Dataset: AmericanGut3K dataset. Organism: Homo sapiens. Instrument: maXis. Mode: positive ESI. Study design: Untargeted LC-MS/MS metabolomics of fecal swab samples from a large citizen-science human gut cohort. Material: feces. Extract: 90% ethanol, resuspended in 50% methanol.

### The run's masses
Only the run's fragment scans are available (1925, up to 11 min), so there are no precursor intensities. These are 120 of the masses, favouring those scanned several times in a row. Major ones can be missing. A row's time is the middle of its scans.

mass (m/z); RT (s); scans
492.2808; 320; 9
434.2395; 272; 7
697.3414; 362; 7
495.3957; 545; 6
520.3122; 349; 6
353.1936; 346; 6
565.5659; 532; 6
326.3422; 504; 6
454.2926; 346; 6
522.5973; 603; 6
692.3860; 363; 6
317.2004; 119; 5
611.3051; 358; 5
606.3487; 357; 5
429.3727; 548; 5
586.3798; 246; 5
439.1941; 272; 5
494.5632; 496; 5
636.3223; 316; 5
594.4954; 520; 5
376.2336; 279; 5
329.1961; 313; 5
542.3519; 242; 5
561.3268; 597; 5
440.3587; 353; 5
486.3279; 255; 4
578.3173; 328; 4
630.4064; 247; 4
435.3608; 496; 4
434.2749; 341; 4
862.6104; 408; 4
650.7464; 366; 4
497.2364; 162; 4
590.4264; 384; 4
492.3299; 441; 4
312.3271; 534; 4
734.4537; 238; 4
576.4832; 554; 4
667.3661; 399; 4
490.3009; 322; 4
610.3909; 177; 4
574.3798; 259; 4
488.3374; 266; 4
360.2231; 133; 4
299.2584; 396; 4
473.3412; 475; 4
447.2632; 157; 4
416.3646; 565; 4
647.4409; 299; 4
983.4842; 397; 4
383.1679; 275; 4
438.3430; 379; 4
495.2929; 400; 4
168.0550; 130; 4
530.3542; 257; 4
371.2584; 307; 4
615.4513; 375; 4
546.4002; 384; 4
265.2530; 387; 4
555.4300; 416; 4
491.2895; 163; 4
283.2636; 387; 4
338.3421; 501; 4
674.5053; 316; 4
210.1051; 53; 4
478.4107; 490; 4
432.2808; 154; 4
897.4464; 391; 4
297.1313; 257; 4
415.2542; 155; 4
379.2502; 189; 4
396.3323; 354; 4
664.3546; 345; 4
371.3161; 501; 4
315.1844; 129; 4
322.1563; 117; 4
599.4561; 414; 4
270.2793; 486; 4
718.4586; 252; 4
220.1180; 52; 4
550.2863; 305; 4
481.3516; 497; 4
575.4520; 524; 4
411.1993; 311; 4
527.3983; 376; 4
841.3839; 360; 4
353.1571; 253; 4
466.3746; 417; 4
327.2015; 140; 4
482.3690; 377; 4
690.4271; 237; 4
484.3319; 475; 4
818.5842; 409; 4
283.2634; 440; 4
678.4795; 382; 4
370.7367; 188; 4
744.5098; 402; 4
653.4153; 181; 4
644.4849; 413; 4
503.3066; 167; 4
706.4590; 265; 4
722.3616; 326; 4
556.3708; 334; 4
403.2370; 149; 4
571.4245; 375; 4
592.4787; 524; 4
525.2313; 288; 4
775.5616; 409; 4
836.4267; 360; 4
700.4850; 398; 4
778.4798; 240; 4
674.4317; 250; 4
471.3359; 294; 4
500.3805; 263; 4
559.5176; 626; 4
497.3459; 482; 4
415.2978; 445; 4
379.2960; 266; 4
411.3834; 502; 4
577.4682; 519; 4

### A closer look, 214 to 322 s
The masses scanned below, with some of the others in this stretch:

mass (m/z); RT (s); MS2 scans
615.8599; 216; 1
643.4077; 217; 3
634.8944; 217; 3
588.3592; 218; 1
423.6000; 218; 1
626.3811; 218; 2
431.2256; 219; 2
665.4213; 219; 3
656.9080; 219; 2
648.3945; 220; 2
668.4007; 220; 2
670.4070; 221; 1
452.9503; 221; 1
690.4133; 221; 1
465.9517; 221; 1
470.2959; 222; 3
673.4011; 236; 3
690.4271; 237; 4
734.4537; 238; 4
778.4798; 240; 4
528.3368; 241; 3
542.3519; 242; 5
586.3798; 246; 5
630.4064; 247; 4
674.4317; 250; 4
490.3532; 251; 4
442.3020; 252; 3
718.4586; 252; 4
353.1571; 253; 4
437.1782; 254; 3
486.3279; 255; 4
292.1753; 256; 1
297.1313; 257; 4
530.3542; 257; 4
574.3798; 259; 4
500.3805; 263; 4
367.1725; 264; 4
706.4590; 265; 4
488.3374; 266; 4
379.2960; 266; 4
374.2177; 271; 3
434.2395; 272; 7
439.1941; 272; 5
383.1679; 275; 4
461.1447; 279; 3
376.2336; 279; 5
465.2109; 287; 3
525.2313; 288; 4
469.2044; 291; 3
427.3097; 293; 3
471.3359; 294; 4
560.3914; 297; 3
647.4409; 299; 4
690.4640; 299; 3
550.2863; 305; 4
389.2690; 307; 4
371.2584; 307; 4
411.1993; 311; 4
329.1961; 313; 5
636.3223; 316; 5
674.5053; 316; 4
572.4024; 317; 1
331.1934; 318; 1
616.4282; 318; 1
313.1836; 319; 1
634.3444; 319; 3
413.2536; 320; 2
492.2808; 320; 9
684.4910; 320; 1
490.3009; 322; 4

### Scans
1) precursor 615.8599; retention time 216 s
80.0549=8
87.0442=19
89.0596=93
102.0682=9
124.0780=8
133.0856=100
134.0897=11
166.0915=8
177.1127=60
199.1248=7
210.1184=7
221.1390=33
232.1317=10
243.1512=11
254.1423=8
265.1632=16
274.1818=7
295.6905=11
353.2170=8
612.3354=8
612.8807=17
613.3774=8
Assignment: Small ions: 89.0596 C4H9O2+, 87.0442 C4H7O2+.

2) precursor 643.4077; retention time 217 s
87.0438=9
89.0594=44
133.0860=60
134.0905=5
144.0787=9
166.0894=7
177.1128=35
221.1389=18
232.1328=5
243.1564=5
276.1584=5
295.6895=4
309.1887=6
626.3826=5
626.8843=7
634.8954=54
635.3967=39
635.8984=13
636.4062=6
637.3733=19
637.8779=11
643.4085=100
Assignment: Small ions: 89.0594 C4H9O2+, 87.0438 C4H7O2+.

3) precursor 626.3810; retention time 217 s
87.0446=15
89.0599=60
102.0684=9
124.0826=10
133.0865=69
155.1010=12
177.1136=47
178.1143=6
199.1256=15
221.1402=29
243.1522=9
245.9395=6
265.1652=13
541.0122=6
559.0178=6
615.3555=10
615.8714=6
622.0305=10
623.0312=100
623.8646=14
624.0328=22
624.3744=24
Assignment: Small ions: 89.0599 C4H9O2+, 87.0446 C4H7O2+.

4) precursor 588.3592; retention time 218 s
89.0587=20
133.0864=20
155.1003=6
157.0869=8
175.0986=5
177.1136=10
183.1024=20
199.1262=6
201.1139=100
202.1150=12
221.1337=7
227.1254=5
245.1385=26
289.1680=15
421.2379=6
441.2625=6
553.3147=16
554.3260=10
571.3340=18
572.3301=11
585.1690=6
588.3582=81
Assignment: Composition C26H54NO13+; not identified further. A better scan would help confirm this. Estimated probability 0.94.
Peaks:
  89.0587 C4H9O2+
  201.1139 C13H15NO+•
  245.1385 C12H21O5+
  289.1680 C17H23NO3+•
  571.3340 C26H51O13+ (NH3 lost)
  572.3301 C25H50NO13+ (CH4 lost)
  588.3582 precursor

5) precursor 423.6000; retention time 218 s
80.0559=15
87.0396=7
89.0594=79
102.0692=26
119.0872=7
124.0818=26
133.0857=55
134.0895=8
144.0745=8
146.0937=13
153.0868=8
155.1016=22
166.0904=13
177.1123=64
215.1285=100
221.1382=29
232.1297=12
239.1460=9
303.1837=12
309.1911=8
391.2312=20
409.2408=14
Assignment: Small ions: 89.0594 C4H9O2+.

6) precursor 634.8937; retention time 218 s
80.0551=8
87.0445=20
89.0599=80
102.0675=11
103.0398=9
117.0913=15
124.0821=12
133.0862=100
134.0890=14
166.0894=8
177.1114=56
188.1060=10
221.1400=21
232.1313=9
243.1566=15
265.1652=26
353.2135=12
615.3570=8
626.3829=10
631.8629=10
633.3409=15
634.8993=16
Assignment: Small ions: 117.0913 C6H13O2+, 103.0398 C4H7O3+, 89.0599 C4H9O2+, 87.0445 C4H7O2+.

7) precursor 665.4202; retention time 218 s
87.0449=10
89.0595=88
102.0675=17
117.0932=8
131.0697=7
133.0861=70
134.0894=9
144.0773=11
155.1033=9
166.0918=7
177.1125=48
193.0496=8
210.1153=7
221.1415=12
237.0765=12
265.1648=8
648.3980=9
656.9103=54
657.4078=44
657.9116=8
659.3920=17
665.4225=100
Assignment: Best ion formula, uncertain: C32H66KO11+. A better scan would help confirm this. Estimated probability 0.69.
Ranked candidates for C32H66O11 [M+K]+:
  CCCCCCCCCCCCOCCOCCOCCOCCOCCOCCOCCOCCOCCOCCO (0.24)
  something else (0.76)
Peaks:
  87.0449 C4H7O2+
  89.0595 C4H9O2+
  131.0697 C6H11O3+
  193.0496 C10H9O4+
  237.0765 C12H13O5+
  265.1648 C12H25O6+
  665.4225 precursor

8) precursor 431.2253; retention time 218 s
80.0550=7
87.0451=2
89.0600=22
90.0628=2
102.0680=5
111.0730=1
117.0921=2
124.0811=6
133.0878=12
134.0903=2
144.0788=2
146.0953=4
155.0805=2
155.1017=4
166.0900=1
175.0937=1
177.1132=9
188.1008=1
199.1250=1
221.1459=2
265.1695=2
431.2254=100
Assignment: Best ion formula, uncertain: C19H36NaO9+. This ion alone may not settle the call.

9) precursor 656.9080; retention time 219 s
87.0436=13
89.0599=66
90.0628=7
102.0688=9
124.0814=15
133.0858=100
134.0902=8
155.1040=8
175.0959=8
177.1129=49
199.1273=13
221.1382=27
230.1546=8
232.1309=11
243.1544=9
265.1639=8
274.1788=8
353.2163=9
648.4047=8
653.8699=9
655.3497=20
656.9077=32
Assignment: Small ions: 89.0599 C4H9O2+, 87.0436 C4H7O2+.

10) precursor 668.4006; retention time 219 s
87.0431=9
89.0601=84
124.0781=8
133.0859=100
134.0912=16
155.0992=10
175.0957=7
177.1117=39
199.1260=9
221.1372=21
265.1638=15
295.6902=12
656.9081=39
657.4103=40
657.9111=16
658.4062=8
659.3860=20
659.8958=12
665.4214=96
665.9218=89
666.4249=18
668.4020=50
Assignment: Small ions: 89.0601 C4H9O2+, 87.0431 C4H7O2+.

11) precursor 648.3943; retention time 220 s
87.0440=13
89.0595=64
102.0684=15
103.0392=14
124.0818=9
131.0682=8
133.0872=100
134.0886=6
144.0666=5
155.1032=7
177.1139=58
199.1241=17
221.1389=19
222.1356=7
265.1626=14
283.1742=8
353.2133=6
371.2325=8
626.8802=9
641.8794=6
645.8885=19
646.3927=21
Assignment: Best ion formula, uncertain: C32H58NO12+. A better scan would help confirm this. Estimated probability 0.81.
Peaks:
  87.0440 C4H7O2+
  89.0595 C4H9O2+
  103.0392 C4H7O3+
  221.1389 C10H21O5+
  265.1626 C12H25O6+
  283.1742 C12H27O7+

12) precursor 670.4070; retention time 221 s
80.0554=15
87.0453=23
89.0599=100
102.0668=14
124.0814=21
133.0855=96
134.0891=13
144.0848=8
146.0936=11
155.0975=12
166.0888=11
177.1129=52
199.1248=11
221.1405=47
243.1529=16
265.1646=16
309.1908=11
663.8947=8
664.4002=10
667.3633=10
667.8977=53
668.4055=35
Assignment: Small ions: 89.0599 C4H9O2+.

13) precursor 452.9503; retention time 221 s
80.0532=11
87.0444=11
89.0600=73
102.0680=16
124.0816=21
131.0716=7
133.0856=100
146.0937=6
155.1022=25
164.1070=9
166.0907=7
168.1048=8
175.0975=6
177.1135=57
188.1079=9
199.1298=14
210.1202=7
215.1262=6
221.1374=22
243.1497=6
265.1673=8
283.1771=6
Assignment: Small ions: 164.1070 C10H14NO+, 89.0600 C4H9O2+, 87.0444 C4H7O2+. Formula candidates: C12H17BrCl2KN4O3+ 0.24.

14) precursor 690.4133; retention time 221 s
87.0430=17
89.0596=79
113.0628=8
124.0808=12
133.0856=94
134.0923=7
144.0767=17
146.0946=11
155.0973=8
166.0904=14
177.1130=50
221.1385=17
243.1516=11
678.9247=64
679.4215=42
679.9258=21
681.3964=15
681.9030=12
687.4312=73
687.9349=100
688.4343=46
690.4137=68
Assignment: Small ions: 89.0596 C4H9O2+, 87.0430 C4H7O2+.

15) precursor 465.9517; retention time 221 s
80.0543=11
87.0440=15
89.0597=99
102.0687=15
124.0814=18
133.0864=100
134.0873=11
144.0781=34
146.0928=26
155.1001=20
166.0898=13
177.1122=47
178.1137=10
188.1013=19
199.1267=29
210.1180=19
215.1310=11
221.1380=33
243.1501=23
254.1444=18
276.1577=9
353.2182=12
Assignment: Small ions: 89.0597 C4H9O2+, 87.0440 C4H7O2+.

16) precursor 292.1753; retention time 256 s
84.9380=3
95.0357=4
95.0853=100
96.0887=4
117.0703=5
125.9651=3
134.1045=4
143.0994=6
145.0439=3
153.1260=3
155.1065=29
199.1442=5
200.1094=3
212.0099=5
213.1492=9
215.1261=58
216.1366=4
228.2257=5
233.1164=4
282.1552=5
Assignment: Ion C13H26NO6+, likely [M+NH4]+ of C13H22O6; structure open. Estimated probability 0.97.
Ranked candidates for C13H22O6 [M+NH4]+:
  2,2-bis(acetyloxymethyl)pentyl acetate, CCCC(COC(C)=O)(COC(C)=O)COC(C)=O (0.10)
  CCCCC(OC(C)=O)C(COC(C)=O)OC(C)=O (in silico) (0.09)
  (3,5-diacetyloxy-2,4-dimethylpentyl) acetate, CC(=O)OCC(C)C(OC(C)=O)C(C)COC(C)=O (0.03)
  4,5-diacetyloxyheptan-3-yl acetate, CCC(OC(C)=O)C(OC(C)=O)C(CC)OC(C)=O (0.03)
  something else (0.75)
Peaks:
  95.0853 C7H11+ (C6H15NO6 lost)
  117.0703 C9H9+
  155.1065 C9H15O2+ (C4H11NO4 lost)
  213.1492 C12H21O3+ (CH5NO3 lost)
  215.1261 C11H19O4+ (C2H7NO2 lost)

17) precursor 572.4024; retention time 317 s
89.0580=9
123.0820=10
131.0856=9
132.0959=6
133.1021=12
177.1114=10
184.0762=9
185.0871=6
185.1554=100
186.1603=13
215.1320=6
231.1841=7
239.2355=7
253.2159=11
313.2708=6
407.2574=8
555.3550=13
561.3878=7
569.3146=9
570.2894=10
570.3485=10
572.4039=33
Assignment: Small ions: 131.0856 C10H11+.

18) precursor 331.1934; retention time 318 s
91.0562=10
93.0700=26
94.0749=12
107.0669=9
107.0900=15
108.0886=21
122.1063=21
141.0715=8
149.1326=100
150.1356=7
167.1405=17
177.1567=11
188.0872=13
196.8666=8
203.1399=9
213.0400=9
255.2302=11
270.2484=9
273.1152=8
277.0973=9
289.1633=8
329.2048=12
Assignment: Best ion formula, uncertain: C17H31O4S+. Estimated probability 0.57.
Peaks:
  93.0700 C7H9+
  149.1326 C11H17+ (C6H14O4S lost)
  255.2302 C16H31O2+ (CO2S lost)
  273.1152 C13H21O4S+ (C4H10 lost)

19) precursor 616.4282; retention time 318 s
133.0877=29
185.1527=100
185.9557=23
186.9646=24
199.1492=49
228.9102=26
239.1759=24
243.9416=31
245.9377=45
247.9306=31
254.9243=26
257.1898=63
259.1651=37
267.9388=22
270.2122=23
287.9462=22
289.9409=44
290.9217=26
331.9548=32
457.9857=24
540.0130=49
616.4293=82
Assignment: Best ion formula, uncertain: C29H62NO12+. A better scan would help confirm this. Much of the strong signal is not assigned to this ion.

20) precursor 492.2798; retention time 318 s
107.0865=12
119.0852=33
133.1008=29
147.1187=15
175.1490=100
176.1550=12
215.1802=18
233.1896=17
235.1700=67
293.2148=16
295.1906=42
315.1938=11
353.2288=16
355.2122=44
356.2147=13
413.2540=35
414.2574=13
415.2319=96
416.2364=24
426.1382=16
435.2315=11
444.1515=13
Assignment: Ion C23H42NO10+, likely [M+NH4]+ of C23H38O10; structure open. Estimated probability 0.92.
Peaks:
  119.0852 C9H11+
  215.1802 C16H23+
  233.1896 C16H25O+
  235.1700 C15H23O2+
  293.2148 C21H27N+•
  295.1906 C17H27O4+ (C6H15NO6 lost)
  315.1938 C20H27O3+
  355.2122 C19H31O6+ (C4H11NO4 lost)
  413.2540 C22H37O7+ (CH5NO3 lost)
  415.2319 C21H35O8+ (C2H7NO2 lost)

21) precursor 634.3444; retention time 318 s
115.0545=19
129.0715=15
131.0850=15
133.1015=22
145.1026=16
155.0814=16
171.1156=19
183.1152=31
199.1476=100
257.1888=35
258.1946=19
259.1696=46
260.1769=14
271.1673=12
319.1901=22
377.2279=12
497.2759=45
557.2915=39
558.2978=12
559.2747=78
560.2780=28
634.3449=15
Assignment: Best ion formula, uncertain: C30H52NO13+. This ion alone may not settle the call. Estimated probability 0.68.
Peaks:
  115.0545 C9H7+
  131.0850 C10H11+
  171.1156 C13H15+
  199.1476 C15H19+
  257.1888 C18H25O+
  259.1696 C17H23O2+
  260.1769 C17H24O2+•
  271.1673 C18H23O2+
  319.1901 C19H27O4+
  557.2915 C28H45O11+ (C2H7NO2 lost)
  559.2747 C27H43O12+ (C3H9NO lost)
  634.3449 precursor

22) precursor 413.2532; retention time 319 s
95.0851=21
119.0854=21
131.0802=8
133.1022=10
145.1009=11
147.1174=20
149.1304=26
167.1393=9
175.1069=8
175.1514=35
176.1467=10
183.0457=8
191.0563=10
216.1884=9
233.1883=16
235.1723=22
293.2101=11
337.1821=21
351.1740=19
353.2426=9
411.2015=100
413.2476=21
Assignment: Best ion formula, uncertain: C22H37O7+. A better scan would help confirm this. Much of the strong signal is not assigned to this ion.

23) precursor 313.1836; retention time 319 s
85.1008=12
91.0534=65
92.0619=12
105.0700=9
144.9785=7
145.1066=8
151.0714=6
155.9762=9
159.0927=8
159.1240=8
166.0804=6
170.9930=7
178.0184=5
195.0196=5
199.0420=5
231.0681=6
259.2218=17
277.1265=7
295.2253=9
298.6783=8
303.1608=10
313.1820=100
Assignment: Ion C17H29O3S+, likely [M+H]+ of C17H28O3S; structure open. A better scan would help confirm this. Estimated probability 0.74.
Peaks:
  85.1008 C6H13+
  91.0534 C7H7+
  92.0619 C7H8+•
  105.0700 C8H9+
  199.0420 C9H11O3S+ (C8H18 lost)
  313.1820 precursor

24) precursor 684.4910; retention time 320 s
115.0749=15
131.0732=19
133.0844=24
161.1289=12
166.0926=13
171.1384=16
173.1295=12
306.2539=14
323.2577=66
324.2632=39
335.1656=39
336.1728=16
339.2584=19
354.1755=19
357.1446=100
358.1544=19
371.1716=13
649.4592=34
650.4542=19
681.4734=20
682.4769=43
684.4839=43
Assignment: Small ions: 171.1384 C10H19O2+. Formula candidates: C40H66N3O6+ 0.13.

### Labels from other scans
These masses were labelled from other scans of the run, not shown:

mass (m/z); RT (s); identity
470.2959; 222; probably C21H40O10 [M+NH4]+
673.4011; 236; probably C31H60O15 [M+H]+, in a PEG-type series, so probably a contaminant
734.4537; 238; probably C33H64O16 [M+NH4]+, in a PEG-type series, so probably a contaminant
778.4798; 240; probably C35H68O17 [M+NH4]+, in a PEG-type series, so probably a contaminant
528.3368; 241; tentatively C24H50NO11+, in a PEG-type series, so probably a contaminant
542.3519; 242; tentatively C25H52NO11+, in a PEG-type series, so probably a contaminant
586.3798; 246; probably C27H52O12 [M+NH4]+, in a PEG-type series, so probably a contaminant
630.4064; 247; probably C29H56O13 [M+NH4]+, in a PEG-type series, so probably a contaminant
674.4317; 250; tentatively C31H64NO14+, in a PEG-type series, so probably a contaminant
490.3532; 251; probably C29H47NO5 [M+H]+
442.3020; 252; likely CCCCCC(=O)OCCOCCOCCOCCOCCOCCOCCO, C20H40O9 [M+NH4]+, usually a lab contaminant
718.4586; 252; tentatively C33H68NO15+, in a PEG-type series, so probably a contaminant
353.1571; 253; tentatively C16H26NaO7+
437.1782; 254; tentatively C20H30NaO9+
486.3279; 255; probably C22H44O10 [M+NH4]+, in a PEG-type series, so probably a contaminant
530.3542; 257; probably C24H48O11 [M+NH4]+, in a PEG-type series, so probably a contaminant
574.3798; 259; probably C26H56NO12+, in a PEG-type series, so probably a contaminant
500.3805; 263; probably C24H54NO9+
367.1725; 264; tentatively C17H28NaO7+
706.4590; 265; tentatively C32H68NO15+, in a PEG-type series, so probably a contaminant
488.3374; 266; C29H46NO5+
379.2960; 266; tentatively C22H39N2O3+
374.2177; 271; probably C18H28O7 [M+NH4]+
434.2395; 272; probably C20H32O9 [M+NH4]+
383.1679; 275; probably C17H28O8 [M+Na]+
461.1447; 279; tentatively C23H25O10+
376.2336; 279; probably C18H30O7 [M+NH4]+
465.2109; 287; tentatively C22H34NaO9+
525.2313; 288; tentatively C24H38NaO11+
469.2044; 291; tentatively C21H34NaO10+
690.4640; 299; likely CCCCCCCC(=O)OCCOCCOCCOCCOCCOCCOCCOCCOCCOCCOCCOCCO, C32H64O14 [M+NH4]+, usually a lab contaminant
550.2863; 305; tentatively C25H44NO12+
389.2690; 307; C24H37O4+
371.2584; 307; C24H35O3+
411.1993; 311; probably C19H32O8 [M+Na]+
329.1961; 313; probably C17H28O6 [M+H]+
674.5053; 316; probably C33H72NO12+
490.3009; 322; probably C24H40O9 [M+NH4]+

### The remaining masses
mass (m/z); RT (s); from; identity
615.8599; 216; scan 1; unknown
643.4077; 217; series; likely an ethoxylated polymer, in a series 44.026 Da apart in neutral mass
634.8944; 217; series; likely an ethoxylated polymer, in a series 44.026 Da apart in neutral mass
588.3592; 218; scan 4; probably C26H54NO13+
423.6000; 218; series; likely an ethoxylated polymer, in a series 44.026 Da apart in neutral mass
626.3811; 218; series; likely an ethoxylated polymer, in a series 44.026 Da apart in neutral mass
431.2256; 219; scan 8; tentatively C19H36NaO9+
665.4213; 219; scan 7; tentatively C32H66KO11+, in a PEG-type series, so probably a contaminant
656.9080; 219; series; likely an ethoxylated polymer, in a series 44.026 Da apart in neutral mass
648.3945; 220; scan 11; tentatively C32H58NO12+, in a PEG-type series, so probably a contaminant
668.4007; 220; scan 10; unknown
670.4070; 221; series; likely an ethoxylated polymer, in a series 44.026 Da apart in neutral mass
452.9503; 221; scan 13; unknown
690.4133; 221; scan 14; unknown
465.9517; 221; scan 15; unknown
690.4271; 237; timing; probably [M+NH4]+ of the molecule that gives 673.4011 (C31H60O15), in a PEG-type series, so probably a contaminant
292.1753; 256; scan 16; probably C13H22O6 [M+NH4]+
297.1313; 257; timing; probably [M+Na]+ of the molecule that gives 292.1753 (C13H22O6)
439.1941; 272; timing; probably [M+Na]+ of the molecule that gives 434.2395 (C20H32O9)
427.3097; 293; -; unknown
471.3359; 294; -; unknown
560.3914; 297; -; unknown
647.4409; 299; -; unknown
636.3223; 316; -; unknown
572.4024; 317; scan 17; unknown
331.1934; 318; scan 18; tentatively C17H31O4S+
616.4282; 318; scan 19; tentatively C29H62NO12+ (the spectrum may be mixed)
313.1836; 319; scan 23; probably C17H28O3S [M+H]+
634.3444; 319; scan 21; tentatively C30H52NO13+
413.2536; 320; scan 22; tentatively C22H37O7+ (the spectrum may be mixed)
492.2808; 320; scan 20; probably C23H38O10 [M+NH4]+
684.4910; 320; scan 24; unknown

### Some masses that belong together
- At 236 s, 2 masses probably come from one molecule, C31H60O15, in a PEG-type series, so probably a contaminant: 673.4011 [M+H]+ and 690.4271 [M+NH4]+.
- At 256 s, 2 masses probably come from one molecule, C13H22O6: 292.1753 [M+NH4]+ and 297.1313 [M+Na]+.
- At 272 s, 2 masses probably come from one molecule, C20H32O9: 434.2395 [M+NH4]+ and 439.1941 [M+Na]+.